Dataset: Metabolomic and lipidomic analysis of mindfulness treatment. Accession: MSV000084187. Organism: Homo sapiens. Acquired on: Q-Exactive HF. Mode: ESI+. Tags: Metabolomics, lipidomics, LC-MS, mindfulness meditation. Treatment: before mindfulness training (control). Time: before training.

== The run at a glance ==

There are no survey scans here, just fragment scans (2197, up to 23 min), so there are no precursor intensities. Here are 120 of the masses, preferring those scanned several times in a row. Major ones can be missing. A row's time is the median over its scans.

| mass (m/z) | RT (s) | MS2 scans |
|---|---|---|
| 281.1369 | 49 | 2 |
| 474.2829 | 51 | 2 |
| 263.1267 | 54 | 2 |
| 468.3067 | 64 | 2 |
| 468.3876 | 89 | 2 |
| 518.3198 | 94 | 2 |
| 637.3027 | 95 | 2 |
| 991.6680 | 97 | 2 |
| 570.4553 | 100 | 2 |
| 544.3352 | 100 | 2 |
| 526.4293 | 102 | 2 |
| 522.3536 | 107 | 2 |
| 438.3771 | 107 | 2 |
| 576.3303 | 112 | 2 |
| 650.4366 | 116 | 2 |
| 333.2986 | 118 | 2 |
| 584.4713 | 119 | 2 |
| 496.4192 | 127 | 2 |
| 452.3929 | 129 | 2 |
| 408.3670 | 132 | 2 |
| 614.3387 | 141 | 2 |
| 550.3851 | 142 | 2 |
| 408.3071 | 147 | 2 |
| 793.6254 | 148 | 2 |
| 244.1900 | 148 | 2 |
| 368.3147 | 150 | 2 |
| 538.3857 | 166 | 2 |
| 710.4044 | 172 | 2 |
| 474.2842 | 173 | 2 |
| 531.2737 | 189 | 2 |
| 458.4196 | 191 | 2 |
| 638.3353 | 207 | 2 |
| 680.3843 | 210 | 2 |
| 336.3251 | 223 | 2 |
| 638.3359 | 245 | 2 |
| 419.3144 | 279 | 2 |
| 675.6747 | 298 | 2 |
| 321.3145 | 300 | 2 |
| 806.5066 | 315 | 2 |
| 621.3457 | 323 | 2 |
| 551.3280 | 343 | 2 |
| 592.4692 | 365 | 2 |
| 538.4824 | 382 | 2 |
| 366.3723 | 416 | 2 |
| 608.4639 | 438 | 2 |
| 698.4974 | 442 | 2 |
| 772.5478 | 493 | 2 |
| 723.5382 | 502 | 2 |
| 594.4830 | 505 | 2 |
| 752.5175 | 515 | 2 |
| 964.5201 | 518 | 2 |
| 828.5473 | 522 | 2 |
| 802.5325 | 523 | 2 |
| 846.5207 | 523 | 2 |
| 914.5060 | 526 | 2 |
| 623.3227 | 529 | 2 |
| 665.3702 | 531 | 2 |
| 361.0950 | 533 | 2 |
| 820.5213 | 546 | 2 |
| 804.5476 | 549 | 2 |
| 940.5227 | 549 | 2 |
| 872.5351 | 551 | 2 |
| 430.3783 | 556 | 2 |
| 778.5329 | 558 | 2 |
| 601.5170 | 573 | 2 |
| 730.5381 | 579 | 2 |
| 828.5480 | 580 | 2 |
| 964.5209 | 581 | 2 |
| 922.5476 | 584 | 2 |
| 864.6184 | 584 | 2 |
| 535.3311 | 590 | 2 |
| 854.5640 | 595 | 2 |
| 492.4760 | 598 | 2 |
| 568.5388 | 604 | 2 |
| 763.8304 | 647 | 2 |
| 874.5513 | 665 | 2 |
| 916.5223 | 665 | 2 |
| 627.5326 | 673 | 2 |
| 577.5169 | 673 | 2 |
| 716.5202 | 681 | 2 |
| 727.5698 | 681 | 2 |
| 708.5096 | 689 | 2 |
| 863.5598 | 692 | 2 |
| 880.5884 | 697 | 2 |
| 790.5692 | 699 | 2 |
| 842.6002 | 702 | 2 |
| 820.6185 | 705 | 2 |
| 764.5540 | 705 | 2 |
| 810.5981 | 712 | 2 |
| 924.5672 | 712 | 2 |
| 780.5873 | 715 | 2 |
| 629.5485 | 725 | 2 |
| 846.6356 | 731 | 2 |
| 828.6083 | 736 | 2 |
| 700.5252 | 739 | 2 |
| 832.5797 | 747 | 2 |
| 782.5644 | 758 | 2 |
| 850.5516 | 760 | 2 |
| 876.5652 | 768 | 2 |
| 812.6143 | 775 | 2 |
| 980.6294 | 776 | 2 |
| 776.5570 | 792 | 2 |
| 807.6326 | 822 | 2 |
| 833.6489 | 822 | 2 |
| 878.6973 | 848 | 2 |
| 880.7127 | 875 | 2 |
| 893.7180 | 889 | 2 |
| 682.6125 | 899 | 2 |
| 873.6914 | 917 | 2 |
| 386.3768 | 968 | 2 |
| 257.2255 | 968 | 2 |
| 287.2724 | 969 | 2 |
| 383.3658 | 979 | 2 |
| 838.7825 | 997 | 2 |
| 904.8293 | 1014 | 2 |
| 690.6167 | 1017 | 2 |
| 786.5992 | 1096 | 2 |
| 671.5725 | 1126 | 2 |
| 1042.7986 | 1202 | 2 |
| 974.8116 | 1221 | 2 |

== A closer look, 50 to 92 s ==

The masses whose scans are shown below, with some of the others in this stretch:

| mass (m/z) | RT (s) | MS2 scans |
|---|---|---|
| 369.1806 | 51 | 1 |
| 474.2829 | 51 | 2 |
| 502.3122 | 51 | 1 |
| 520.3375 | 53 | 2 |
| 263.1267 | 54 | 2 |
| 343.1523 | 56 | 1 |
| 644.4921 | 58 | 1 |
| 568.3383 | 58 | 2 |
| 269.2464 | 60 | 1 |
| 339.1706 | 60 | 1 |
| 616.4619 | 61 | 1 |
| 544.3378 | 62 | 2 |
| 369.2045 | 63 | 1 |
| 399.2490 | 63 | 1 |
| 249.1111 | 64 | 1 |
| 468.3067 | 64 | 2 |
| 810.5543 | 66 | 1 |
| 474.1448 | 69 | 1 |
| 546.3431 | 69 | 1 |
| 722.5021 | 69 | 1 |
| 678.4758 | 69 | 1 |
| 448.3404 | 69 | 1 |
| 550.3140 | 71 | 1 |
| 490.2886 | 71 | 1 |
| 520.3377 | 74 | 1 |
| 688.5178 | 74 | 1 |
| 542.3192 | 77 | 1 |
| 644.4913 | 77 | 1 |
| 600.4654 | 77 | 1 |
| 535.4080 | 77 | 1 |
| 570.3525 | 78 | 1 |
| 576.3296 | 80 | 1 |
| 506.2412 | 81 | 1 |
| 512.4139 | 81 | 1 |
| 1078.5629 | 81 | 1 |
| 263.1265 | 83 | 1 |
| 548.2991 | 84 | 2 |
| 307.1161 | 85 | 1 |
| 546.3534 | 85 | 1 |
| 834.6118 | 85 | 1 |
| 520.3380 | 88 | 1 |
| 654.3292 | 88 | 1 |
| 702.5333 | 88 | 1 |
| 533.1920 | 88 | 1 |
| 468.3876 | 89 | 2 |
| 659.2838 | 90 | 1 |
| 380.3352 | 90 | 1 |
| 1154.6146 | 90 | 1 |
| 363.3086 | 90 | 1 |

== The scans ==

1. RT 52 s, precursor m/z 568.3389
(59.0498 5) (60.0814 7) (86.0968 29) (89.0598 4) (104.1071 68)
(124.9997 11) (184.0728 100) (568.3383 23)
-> LPC 22:6, C30H50NO7P, [M+H]+; lysophosphatidylcholine by its class-specific fragments.
Peak formulas, by exact mass:
568.3383 C30H51NO7P+ (precursor)
184.0728 C5H15NO4P+
124.9997 C2H6O4P+
104.1071 C5H14NO+
86.0968 C5H12N+
60.0814 C3H10N+
59.0498 C3H7O+

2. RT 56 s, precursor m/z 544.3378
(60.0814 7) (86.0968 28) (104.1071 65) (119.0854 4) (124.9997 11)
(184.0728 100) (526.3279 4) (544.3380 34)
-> lysophosphatidylcholine; LPC 20:4; C28H50NO7P; [M+H]+.
Peak formulas, by exact mass:
544.3380 C28H51NO7P+ (precursor)
526.3279 C28H49NO6P+ (H2O lost)
184.0728 C5H15NO4P+
124.9997 C2H6O4P+
119.0854 C9H11+
104.1071 C5H14NO+
86.0968 C5H12N+
60.0814 C3H10N+

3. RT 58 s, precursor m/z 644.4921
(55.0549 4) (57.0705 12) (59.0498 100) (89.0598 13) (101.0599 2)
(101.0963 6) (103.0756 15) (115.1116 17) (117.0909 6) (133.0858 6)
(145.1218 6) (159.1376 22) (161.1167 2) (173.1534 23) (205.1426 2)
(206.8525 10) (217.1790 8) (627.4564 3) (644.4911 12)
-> Ion C32H70NO11+, likely [M+NH4]+ of C32H66O11; structure open. Class: Organooxygen compounds.
Peak formulas, by exact mass:
644.4911 C32H70NO11+ (precursor)
217.1790 C12H25O3+
173.1534 C10H21O2+
159.1376 C9H19O2+
145.1218 C8H17O2+
133.0858 C6H13O3+
117.0909 C6H13O2+
115.1116 C7H15O+
103.0756 C5H11O2+
101.0963 C6H13O+
89.0598 C4H9O2+
59.0498 C3H7O+
57.0705 C4H9+
55.0549 C4H7+

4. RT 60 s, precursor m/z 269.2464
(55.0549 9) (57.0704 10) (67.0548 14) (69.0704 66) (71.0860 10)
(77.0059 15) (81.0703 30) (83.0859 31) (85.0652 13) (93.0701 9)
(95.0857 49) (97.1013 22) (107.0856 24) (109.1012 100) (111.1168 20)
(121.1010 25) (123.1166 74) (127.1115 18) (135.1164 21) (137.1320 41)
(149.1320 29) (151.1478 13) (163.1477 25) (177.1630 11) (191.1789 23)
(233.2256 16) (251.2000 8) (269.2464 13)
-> Ion C17H33O2+, likely [M+H]+ of C17H32O2; structure open.
Ranked candidates for C17H32O2 [M+H]+:
CC(O)CC1C(C)(O)CCC2C(C)(C)CCCC21C, p=0.16
something else, p=0.84
Peak formulas, by exact mass:
269.2464 C17H33O2+ (precursor)
233.2256 C17H29+ (2 H2O lost)
191.1789 C14H23+
151.1478 C11H19+ (C6H14O2 lost)
137.1320 C10H17+ (C7H16O2 lost)
135.1164 C10H15+
127.1115 C8H15O+ (C9H18O lost)
123.1166 C9H15+ (C8H18O2 lost)
121.1010 C9H13+
111.1168 C8H15+ (C9H18O2 lost)
109.1012 C8H13+ (C9H20O2 lost)
107.0856 C8H11+
97.1013 C7H13+ (C10H20O2 lost)
95.0857 C7H11+ (C10H22O2 lost)
93.0701 C7H9+
85.0652 C5H9O+ (C12H24O lost)
83.0859 C6H11+ (C11H22O2 lost)
81.0703 C6H9+ (C11H24O2 lost)
71.0860 C5H11+ (C12H22O2 lost)
69.0704 C5H9+
67.0548 C5H7+
57.0704 C4H9+
55.0549 C4H7+

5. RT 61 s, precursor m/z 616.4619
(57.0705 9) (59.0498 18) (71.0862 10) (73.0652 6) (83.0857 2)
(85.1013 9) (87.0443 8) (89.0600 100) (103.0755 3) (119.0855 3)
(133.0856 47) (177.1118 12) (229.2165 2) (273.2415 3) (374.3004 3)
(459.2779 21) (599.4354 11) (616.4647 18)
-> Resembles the [M+NH4]+ spectrum of Polidocanol (CCCCCCCCCCCCOCCOCCOCCOCCOCCOCCOCCOCCOCCO, m/z 600.4681); the precursor differs by +O. Likely C30H62O11, observed as [M+NH4]+. Suggests an extra oxygen (hydroxylated or oxidized form). The formula is firmer than the structure.
Peak formulas, by exact mass:
616.4647 C30H66NO11+ (precursor)
599.4354 C30H63O11+ (NH3 lost)
273.2415 C16H33O3+
229.2165 C14H29O2+
177.1118 C8H17O4+
133.0856 C6H13O3+
89.0600 C4H9O2+
87.0443 C4H7O2+
85.1013 C6H13+
83.0857 C6H11+
73.0652 C4H9O+
71.0862 C5H11+
59.0498 C3H7O+
57.0705 C4H9+

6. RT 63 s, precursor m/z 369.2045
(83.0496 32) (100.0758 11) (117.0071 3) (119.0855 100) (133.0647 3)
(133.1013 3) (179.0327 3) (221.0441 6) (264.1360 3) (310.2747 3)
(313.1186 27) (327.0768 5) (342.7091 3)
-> Ion formula probably C23H29O4+.
Peak formulas, by exact mass:
119.0855 C9H11+
83.0496 C5H7O+

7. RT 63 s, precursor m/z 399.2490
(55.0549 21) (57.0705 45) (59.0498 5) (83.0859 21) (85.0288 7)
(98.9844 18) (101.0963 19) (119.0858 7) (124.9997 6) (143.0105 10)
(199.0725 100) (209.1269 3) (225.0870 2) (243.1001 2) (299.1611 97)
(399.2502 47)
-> Putatively Tri(butoxyethyl)phosphate (C18H39O7P, [M+H]+): CCCCOCCOP(=O)(OCCOCCCC)OCCOCCCC.
Peak formulas, by exact mass:
399.2502 C18H40O7P+ (precursor)
299.1611 C12H28O6P+ (C6H12O lost)
243.1001 C8H20O6P+ (C10H20O lost)
199.0725 C6H16O5P+
143.0105 C2H8O5P+
124.9997 C2H6O4P+
101.0963 C6H13O+
98.9844 H4O4P+
83.0859 C6H11+
59.0498 C3H7O+
57.0705 C4H9+
55.0549 C4H7+

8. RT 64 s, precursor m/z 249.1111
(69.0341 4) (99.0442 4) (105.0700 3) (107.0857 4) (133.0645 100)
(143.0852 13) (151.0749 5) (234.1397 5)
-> The ion is C14H17O4+.
Peak formulas, by exact mass:
151.0749 C9H11O2+ (C5H6O2 lost)
143.0852 C11H11+ (C3H6O4 lost)
133.0645 C9H9O+ (C5H8O3 lost)
107.0857 C8H11+ (C6H6O4 lost)
69.0341 C4H5O+ (C10H12O3 lost)

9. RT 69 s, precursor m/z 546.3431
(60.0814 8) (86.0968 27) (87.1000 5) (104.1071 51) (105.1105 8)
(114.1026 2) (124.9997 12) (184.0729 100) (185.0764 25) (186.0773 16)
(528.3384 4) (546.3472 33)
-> Low-mass fragments fit 104.1071 C5H14NO+, 86.0968 C5H12N+, 60.0814 C3H10N+.

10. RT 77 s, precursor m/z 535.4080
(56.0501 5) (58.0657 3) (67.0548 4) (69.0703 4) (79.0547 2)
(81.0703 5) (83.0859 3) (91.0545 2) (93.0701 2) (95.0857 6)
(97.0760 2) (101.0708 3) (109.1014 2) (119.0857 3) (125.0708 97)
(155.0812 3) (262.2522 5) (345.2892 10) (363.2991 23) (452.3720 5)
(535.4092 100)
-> Low-mass fragments fit 125.0708 C6H9N2O+, 95.0857 C7H11+, 81.0703 C6H9+, 56.0501 C3H6N+. Formula candidates: C31H55N2O5+, score 0.48.

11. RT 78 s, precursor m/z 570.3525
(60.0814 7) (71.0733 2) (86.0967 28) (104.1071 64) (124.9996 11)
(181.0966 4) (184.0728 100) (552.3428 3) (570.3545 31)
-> Lipid: LPC 22:5 (C30H52NO7P, [M+H]+).
Peak formulas, by exact mass:
570.3545 C30H53NO7P+ (precursor)
184.0728 C5H15NO4P+
124.9996 C2H6O4P+
104.1071 C5H14NO+
86.0967 C5H12N+
60.0814 C3H10N+

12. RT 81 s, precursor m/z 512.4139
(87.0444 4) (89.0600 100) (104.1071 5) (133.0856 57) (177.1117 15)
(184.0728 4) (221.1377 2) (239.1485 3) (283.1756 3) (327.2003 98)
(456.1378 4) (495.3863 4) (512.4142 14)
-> Ion C26H58NO8+, likely [M+NH4]+ of C26H54O8; structure open. Class: Organooxygen compounds.
Peak formulas, by exact mass:
512.4142 C26H58NO8+ (precursor)
327.2003 C14H31O8+ (C12H27N lost)
177.1117 C8H17O4+
133.0856 C6H13O3+
89.0600 C4H9O2+

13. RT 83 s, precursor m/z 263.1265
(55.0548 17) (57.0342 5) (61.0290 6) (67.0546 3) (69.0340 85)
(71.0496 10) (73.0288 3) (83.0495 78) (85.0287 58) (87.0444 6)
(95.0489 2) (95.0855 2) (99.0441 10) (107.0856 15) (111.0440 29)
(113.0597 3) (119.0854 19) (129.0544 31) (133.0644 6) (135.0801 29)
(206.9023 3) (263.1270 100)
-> The ion is C15H19O4+.
Peak formulas, by exact mass:
263.1270 C15H19O4+ (precursor)
135.0801 C9H11O+ (C6H8O3 lost)
133.0644 C9H9O+ (C6H10O3 lost)
129.0544 C6H9O3+ (C9H10O lost)
119.0854 C9H11+ (C6H8O4 lost)
111.0440 C6H7O2+ (C9H12O2 lost)
107.0856 C8H11+ (C7H8O4 lost)
99.0441 C5H7O2+ (C10H12O2 lost)
87.0444 C4H7O2+ (C11H12O2 lost)
85.0287 C4H5O2+ (C11H14O2 lost)
83.0495 C5H7O+ (C10H12O3 lost)
71.0496 C4H7O+ (C11H12O3 lost)
69.0340 C4H5O+ (C11H14O3 lost)
61.0290 C2H5O2+
57.0342 C3H5O+
55.0548 C4H7+

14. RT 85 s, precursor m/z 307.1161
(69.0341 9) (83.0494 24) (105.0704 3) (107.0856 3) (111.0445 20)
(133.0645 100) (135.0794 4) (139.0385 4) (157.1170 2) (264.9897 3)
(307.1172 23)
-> The ion is C16H19O6+.
Peak formulas, by exact mass:
307.1172 C16H19O6+ (precursor)
139.0385 C7H7O3+ (C9H12O3 lost)
133.0645 C9H9O+ (C7H10O5 lost)
111.0445 C6H7O2+ (C10H12O4 lost)
83.0494 C5H7O+
69.0341 C4H5O+

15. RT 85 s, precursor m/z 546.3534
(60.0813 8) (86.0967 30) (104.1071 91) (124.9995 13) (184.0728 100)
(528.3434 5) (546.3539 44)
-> Fragments are those of a lysophosphatidylcholine. Mass fits LPC 20:3, C28H52NO7P, as [M+H]+.
Peak formulas, by exact mass:
546.3539 C28H53NO7P+ (precursor)
528.3434 C28H51NO6P+ (H2O lost)
184.0728 C5H15NO4P+
124.9995 C2H6O4P+
104.1071 C5H14NO+
86.0967 C5H12N+
60.0813 C3H10N+

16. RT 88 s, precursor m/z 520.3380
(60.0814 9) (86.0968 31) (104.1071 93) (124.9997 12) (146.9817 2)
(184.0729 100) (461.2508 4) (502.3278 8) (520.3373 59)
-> Ion C26H51NO7P+, likely [M+H]+ of C26H50NO7P; structure open. Class: Glycerophospholipids.
Peak formulas, by exact mass:
520.3373 C26H51NO7P+ (precursor)
502.3278 C26H49NO6P+ (H2O lost)
184.0729 C5H15NO4P+
124.9997 C2H6O4P+
104.1071 C5H14NO+
86.0968 C5H12N+
60.0814 C3H10N+

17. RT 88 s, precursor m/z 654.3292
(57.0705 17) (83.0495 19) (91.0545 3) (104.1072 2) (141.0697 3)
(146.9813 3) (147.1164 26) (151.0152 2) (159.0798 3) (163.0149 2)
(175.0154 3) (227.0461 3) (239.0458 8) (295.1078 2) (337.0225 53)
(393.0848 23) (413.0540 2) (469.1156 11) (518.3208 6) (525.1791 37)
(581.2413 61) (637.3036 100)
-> Tentatively CC(C)(C)c1ccc(OP2(=O)OCC3(CO2)COP(=O)(Oc2ccc(C(C)(C)C)cc2C(C)(C)C)OC3)c(C(C)(C)C)c1 (C33H50O8P2, [M+NH4]+).
Ranked candidates for C33H50O8P2 [M+NH4]+:
CC(C)(C)c1ccc(OP2(=O)OCC3(CO2)COP(=O)(Oc2ccc(C(C)(C)C)cc2C(C)(C)C)OC3)c(C(C)(C)C)c1, p=0.65
something else, p=0.35
Peak formulas, by exact mass:
637.3036 C33H51O8P2+ (NH3 lost)
581.2413 C29H43O8P2+ (C4H11N lost)
525.1791 C25H35O8P2+ (C8H19N lost)
147.1164 C11H15+
83.0495 C5H7O+
57.0705 C4H9+

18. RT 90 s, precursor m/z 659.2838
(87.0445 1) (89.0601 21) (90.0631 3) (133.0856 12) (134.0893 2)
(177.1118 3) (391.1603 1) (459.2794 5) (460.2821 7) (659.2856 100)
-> Comes out with scan 17, and together they fit one molecule, C33H50O8P2, as [M+NH4]+ there and [M+Na]+ here. Tentatively CC(C)(C)c1ccc(OP2(=O)OCC3(CO2)COP(=O)(Oc2ccc(C(C)(C)C)cc2C(C)(C)C)OC3)c(C(C)(C)C)c1 (C33H50O8P2, [M+Na]+). This ion alone may not settle the call.
Peak formulas, by exact mass:
659.2856 C33H50NaO8P2+ (precursor)
87.0445 C4H7O2+

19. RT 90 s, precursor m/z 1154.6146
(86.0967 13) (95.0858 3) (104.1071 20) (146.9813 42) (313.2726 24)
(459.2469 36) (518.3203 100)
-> Low-mass fragments fit 104.1071 C5H14NO+, 86.0967 C5H12N+.

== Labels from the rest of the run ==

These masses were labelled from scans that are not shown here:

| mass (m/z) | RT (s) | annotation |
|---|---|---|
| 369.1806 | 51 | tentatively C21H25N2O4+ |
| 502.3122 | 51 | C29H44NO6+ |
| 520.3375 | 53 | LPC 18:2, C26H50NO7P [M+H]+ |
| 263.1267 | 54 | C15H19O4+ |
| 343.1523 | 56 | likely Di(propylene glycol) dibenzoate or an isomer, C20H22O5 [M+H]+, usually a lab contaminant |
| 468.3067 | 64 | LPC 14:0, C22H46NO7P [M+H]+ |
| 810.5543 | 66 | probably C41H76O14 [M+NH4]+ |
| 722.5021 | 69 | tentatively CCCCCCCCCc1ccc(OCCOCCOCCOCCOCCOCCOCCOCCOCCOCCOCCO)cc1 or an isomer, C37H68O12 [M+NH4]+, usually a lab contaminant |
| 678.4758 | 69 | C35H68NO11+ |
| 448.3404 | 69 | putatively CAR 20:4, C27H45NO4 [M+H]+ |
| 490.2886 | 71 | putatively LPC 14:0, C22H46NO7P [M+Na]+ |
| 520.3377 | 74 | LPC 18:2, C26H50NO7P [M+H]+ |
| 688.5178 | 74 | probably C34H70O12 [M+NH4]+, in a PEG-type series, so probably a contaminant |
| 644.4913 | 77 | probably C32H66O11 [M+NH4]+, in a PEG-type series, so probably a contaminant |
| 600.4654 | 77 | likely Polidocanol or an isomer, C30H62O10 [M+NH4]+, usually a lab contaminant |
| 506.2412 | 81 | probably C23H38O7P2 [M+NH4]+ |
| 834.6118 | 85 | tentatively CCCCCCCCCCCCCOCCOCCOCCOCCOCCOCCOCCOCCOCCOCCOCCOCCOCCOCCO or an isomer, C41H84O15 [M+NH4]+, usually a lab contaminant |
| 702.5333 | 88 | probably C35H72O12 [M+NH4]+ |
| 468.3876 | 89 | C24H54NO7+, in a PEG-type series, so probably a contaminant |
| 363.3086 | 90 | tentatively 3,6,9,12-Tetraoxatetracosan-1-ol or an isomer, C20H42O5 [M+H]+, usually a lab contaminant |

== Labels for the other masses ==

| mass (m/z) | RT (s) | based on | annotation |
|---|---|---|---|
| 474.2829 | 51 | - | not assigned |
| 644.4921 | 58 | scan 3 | probably C32H66O11 [M+NH4]+, in a PEG-type series, so probably a contaminant |
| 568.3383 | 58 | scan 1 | LPC 22:6, C30H50NO7P [M+H]+ |
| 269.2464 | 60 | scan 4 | probably C17H32O2 [M+H]+ |
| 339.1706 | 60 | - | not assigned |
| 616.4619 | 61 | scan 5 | probably C30H62O11 [M+NH4]+ |
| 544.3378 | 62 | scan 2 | LPC 20:4, C28H50NO7P [M+H]+ |
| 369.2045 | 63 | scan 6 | tentatively C23H29O4+ |
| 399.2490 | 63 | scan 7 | putatively Tri(butoxyethyl)phosphate, C18H39O7P [M+H]+, usually a lab contaminant |
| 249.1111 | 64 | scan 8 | C14H17O4+ |
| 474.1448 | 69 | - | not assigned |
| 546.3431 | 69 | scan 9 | not assigned |
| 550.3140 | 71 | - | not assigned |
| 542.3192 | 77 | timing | probably [M+Na]+ of the molecule that gives 520.3377 (LPC 18:2) |
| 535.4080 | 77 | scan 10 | not assigned |
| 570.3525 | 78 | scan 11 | LPC 22:5, C30H52NO7P [M+H]+ |
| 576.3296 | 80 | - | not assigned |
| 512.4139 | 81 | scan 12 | probably C26H54O8 [M+NH4]+, in a PEG-type series, so probably a contaminant |
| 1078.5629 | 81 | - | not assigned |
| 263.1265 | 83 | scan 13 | C15H19O4+ |
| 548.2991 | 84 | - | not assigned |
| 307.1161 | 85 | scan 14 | C16H19O6+ |
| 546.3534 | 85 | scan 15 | LPC 20:3, C28H52NO7P [M+H]+ |
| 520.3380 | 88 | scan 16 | probably C26H50NO7P [M+H]+ |
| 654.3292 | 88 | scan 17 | tentatively CC(C)(C)c1ccc(OP2(=O)OCC3(CO2)COP(=O)(Oc2ccc(C(C)(C)C)cc2C(C)(C)C)OC3)c(C(C)(C)C)c1, C33H50O8P2 [M+NH4]+, usually a lab contaminant |
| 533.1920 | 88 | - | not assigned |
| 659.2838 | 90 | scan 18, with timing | probably [M+Na]+ of the molecule that gives 654.3292 (C33H50O8P2), usually a lab contaminant |
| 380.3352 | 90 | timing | probably [M+NH4]+ of the molecule that gives 363.3086 (tentatively 3,6,9,12-Tetraoxatetracosan-1-ol or an isomer), usually a lab contaminant |
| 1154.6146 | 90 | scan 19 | not assigned |

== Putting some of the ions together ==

- At 74 s, 2 masses probably come from one molecule, LPC 18:2 (C26H50NO7P): 520.3377 [M+H]+ and 542.3192 [M+Na]+.
- At 88 s, 2 masses probably come from one molecule, tentatively CC(C)(C)c1ccc(OP2(=O)OCC3(CO2)COP(=O)(Oc2ccc(C(C)(C)C)cc2C(C)(C)C)OC3)c(C(C)(C)C)c1 (C33H50O8P2), usually a lab contaminant: 654.3292 [M+NH4]+ and 659.2838 [M+Na]+.
- At 90 s, 2 masses probably come from one molecule, tentatively 3,6,9,12-Tetraoxatetracosan-1-ol or an isomer (C20H42O5), usually a lab contaminant: 363.3086 [M+H]+ and 380.3352 [M+NH4]+.